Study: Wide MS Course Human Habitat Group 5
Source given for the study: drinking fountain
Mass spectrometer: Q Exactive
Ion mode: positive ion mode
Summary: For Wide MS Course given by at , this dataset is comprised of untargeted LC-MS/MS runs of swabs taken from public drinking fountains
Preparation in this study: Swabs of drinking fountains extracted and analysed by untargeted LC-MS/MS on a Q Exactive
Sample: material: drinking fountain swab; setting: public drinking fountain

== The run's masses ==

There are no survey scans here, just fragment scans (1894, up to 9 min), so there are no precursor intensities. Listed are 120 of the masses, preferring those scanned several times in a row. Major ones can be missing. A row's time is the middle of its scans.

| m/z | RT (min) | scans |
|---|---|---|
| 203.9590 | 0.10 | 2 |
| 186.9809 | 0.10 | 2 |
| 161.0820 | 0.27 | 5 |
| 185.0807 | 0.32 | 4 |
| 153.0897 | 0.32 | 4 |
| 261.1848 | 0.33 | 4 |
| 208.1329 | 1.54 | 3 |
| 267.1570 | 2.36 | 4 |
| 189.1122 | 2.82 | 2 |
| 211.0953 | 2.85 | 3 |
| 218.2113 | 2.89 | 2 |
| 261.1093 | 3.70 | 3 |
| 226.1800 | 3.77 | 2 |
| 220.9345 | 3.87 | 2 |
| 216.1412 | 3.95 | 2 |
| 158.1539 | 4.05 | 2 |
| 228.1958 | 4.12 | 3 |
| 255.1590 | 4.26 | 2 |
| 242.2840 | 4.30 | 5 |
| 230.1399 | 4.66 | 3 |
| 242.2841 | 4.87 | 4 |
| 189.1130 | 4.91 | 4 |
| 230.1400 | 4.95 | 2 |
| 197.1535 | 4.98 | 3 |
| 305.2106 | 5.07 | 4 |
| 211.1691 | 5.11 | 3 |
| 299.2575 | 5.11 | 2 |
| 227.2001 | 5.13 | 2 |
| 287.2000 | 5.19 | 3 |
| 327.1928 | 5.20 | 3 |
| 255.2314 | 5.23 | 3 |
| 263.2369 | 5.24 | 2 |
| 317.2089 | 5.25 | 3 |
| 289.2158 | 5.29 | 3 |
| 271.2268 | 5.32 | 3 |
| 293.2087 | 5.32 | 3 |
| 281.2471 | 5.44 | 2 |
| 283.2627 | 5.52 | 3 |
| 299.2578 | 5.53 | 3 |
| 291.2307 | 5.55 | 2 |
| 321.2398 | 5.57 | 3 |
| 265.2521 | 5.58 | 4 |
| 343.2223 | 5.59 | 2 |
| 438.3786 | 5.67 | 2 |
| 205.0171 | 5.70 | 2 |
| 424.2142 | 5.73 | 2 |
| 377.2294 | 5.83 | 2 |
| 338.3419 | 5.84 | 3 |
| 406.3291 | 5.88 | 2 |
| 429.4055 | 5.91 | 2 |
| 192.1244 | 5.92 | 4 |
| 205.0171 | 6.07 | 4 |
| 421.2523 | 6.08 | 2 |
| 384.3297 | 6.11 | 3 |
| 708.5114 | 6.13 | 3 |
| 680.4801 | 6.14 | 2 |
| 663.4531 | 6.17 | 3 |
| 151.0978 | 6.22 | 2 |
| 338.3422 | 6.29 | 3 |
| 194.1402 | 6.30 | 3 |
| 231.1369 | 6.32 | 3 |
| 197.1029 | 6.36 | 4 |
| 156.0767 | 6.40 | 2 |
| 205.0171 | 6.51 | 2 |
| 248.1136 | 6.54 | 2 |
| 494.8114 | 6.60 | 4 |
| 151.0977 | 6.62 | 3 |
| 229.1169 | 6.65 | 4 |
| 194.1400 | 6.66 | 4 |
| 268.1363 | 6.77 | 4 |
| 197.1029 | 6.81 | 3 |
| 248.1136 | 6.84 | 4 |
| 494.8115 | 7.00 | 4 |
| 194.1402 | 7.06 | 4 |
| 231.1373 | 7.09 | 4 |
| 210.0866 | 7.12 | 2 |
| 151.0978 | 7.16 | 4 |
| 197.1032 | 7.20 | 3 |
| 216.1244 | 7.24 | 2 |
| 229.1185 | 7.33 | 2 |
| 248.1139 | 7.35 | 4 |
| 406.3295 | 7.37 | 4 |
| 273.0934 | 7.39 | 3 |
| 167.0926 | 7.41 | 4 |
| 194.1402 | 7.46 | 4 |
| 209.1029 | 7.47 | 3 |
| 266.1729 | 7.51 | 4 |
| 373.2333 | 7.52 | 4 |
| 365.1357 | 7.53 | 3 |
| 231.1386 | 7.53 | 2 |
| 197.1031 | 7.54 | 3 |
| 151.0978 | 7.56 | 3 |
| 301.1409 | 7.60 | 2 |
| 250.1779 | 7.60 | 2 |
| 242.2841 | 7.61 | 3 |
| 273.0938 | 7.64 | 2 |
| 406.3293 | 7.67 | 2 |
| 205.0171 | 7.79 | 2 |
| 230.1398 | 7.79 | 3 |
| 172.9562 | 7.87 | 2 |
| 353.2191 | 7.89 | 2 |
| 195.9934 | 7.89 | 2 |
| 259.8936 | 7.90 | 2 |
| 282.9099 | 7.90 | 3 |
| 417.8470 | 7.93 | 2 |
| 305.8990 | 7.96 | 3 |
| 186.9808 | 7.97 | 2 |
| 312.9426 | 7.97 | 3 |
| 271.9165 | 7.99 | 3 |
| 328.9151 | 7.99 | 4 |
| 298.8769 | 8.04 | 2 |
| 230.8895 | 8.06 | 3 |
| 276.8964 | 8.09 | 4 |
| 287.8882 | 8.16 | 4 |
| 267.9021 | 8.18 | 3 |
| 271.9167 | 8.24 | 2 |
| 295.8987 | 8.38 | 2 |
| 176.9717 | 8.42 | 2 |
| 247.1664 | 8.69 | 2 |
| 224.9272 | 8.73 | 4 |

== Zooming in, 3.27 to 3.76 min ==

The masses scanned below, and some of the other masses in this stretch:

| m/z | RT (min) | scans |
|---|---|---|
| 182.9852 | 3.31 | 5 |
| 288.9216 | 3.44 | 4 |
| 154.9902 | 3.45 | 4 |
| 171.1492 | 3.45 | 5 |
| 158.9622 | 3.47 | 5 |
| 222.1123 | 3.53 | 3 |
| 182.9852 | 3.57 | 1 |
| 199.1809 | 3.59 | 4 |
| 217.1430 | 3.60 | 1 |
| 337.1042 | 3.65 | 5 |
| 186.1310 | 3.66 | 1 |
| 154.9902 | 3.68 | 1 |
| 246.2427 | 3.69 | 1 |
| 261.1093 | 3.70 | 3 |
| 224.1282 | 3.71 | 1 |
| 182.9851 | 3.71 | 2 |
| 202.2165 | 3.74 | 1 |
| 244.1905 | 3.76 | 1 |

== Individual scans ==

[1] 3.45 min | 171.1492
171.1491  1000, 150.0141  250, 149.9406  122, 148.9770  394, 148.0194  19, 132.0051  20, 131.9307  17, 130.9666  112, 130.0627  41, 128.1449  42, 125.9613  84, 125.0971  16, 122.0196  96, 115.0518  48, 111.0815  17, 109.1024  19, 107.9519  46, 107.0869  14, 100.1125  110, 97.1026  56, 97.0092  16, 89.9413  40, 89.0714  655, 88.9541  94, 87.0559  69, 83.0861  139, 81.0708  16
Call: Likely formula C9H18N2O ([M+H]+, ion C9H19N2O+).

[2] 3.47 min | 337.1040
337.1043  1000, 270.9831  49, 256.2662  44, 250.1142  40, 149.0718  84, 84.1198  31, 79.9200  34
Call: Best ion formula, uncertain: C18H18NaO5+. Another ion of the same compound would help confirm this.

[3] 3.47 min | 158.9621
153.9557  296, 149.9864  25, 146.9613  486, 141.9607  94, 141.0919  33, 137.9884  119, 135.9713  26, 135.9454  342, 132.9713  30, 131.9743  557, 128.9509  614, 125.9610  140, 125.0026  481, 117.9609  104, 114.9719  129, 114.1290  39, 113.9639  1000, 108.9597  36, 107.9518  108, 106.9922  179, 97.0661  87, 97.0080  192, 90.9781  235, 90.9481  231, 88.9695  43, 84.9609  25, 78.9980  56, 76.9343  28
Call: Likely salt cluster ion.

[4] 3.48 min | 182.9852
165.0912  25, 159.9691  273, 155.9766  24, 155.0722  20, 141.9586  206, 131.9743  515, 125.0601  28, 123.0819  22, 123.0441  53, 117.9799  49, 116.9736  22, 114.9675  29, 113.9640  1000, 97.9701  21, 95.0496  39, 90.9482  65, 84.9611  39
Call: Likely inorganic or metal-containing ion.

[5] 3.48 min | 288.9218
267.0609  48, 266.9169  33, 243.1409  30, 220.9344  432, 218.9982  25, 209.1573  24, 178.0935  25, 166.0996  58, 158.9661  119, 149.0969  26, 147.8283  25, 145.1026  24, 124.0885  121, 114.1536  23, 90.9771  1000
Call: Likely inorganic or metal-containing ion.

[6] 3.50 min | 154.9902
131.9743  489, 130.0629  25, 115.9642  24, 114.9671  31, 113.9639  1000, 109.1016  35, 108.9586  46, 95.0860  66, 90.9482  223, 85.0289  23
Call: Reads as iron adduct ion (FeC4H7N2O+).

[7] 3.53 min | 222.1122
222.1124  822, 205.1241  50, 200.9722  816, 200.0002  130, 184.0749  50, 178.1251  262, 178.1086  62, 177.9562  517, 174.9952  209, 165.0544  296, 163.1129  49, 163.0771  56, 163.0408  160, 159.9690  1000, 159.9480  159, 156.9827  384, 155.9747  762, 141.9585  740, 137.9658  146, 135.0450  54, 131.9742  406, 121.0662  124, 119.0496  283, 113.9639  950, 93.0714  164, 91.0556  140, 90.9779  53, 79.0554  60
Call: Best ion formula, uncertain: C12H16NO3+. Another ion of the same compound would help confirm this. Much of the strong signal is not assigned to this ion.

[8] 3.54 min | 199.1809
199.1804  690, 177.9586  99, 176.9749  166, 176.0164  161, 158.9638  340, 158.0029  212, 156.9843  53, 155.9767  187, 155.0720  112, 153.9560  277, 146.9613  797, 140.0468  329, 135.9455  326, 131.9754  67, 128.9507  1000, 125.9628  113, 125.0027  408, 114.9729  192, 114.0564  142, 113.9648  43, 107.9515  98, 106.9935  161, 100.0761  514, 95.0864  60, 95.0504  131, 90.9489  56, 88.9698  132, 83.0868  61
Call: Best ion formula, uncertain: C11H23N2O+. The call may need more than this one scan. Much of the strong signal is not assigned to this ion.

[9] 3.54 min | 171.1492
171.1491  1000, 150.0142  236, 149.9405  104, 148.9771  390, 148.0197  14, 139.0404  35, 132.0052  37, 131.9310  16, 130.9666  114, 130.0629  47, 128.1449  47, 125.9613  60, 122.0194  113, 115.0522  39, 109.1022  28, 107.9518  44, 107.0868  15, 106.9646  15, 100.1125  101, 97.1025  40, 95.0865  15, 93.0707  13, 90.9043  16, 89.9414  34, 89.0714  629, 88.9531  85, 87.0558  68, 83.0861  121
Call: Likely formula C9H18N2O ([M+H]+, ion C9H19N2O+).

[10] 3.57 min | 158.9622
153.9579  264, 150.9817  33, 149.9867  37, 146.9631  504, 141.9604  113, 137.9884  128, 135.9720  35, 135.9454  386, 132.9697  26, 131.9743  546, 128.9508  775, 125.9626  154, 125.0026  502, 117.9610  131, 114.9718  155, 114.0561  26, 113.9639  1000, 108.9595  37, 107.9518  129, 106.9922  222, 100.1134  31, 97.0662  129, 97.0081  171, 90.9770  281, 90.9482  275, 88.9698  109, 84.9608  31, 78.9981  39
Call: Likely salt cluster ion.

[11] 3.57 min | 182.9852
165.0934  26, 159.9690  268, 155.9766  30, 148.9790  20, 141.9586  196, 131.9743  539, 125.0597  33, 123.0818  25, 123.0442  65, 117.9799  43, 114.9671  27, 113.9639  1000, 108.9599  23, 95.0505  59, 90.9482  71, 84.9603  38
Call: Likely inorganic or metal-containing ion.

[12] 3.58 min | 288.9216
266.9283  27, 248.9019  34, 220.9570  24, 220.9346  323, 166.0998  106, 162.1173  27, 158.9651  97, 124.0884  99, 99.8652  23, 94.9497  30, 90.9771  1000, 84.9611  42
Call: Likely inorganic or metal-containing ion.

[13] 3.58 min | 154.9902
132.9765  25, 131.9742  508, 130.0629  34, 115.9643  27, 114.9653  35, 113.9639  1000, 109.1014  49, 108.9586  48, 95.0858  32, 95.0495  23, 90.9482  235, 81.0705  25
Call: Likely inorganic or metal-containing ion.

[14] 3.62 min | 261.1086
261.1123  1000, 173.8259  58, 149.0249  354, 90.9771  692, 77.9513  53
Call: Likely inorganic or metal-containing ion. This scan alone may not settle the call.

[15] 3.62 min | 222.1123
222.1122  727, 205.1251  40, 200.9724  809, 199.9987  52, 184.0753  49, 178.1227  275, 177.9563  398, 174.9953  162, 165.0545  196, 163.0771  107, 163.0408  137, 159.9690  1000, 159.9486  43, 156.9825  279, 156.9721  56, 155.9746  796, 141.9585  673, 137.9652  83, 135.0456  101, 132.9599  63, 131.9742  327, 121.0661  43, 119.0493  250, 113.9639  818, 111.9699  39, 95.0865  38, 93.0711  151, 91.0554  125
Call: Best ion formula, uncertain: C12H16NO3+. Another ion of the same compound would help confirm this. Much of the strong signal is not assigned to this ion.

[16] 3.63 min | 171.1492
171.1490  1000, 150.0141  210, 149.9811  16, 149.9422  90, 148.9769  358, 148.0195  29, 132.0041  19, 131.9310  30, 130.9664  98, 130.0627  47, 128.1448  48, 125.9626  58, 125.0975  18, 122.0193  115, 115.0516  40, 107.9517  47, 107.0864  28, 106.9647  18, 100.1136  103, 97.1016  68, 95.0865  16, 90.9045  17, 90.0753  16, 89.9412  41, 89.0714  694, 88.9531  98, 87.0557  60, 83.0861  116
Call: Likely formula C9H18N2O ([M+H]+, ion C9H19N2O+).

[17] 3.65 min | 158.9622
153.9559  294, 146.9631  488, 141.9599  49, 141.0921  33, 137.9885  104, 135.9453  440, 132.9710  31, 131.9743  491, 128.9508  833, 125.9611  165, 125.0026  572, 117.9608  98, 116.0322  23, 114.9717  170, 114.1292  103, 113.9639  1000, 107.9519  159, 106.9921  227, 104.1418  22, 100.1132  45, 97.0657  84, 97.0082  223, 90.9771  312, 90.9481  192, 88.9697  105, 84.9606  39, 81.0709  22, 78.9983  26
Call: Likely salt cluster ion.

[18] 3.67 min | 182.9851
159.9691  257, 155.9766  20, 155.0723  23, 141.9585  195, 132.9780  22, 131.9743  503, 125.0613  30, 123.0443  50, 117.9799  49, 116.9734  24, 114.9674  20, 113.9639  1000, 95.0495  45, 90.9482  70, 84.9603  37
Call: Likely inorganic or metal-containing ion.

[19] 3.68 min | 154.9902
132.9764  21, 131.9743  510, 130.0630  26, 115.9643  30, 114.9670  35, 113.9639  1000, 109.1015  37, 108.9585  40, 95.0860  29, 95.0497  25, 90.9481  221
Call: Likely inorganic or metal-containing ion.

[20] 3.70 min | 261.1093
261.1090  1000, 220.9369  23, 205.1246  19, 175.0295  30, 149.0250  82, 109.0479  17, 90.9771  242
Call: Likely inorganic or metal-containing ion.

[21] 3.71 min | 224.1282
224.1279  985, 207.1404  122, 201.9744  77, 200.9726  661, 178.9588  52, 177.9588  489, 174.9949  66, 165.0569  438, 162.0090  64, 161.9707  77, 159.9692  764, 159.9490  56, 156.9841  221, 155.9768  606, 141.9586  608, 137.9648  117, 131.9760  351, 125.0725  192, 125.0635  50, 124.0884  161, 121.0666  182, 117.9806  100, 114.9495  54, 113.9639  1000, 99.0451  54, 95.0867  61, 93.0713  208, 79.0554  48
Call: Best ion formula, uncertain: C12H18NO3+. The call may need more than this one scan. Much of the strong signal is not assigned to this ion.

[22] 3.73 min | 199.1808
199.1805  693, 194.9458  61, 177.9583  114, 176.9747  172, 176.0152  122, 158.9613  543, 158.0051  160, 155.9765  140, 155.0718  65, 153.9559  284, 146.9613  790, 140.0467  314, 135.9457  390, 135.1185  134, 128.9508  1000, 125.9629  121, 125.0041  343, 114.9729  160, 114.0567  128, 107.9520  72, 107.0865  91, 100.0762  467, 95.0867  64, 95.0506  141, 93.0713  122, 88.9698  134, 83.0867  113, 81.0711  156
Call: Best ion formula, uncertain: C11H23N2O+. The call may need more than this one scan. Much of the strong signal is not assigned to this ion.

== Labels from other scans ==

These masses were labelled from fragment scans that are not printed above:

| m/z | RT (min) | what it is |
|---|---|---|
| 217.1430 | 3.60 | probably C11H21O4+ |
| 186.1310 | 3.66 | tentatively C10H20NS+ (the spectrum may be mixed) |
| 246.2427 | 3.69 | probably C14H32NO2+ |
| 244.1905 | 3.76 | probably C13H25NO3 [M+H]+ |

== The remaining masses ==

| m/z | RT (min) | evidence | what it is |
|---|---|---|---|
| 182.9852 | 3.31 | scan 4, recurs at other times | probably an inorganic or metal-containing ion (perhaps background, or a peak's tail) |
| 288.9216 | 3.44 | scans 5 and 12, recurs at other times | probably an inorganic or metal-containing ion (perhaps background, or a peak's tail) |
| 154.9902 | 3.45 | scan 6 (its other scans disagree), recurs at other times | probably an iron adduct ion (perhaps background, or a peak's tail) |
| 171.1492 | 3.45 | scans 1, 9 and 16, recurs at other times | probably C9H18N2O [M+H]+ (perhaps background, or a peak's tail) |
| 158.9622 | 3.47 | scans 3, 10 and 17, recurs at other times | probably a salt cluster ion (perhaps background, or a peak's tail) |
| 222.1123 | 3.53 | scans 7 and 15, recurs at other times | tentatively C12H16NO3+ (the spectrum may be mixed) (perhaps background, or a peak's tail) |
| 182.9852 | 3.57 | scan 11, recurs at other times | probably an inorganic or metal-containing ion (perhaps background, or a peak's tail) |
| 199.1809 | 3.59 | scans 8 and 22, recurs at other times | tentatively C11H23N2O+ (the spectrum may be mixed) (perhaps background, or a peak's tail) |
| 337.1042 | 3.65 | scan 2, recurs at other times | tentatively C18H18NaO5+ (perhaps background, or a peak's tail) |
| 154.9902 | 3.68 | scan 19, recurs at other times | probably an inorganic or metal-containing ion (perhaps background, or a peak's tail) |
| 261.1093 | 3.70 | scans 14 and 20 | probably an inorganic or metal-containing ion |
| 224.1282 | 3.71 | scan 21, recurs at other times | tentatively C12H18NO3+ (the spectrum may be mixed) (perhaps background, or a peak's tail) |
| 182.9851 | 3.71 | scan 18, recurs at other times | probably an inorganic or metal-containing ion (perhaps background, or a peak's tail) |
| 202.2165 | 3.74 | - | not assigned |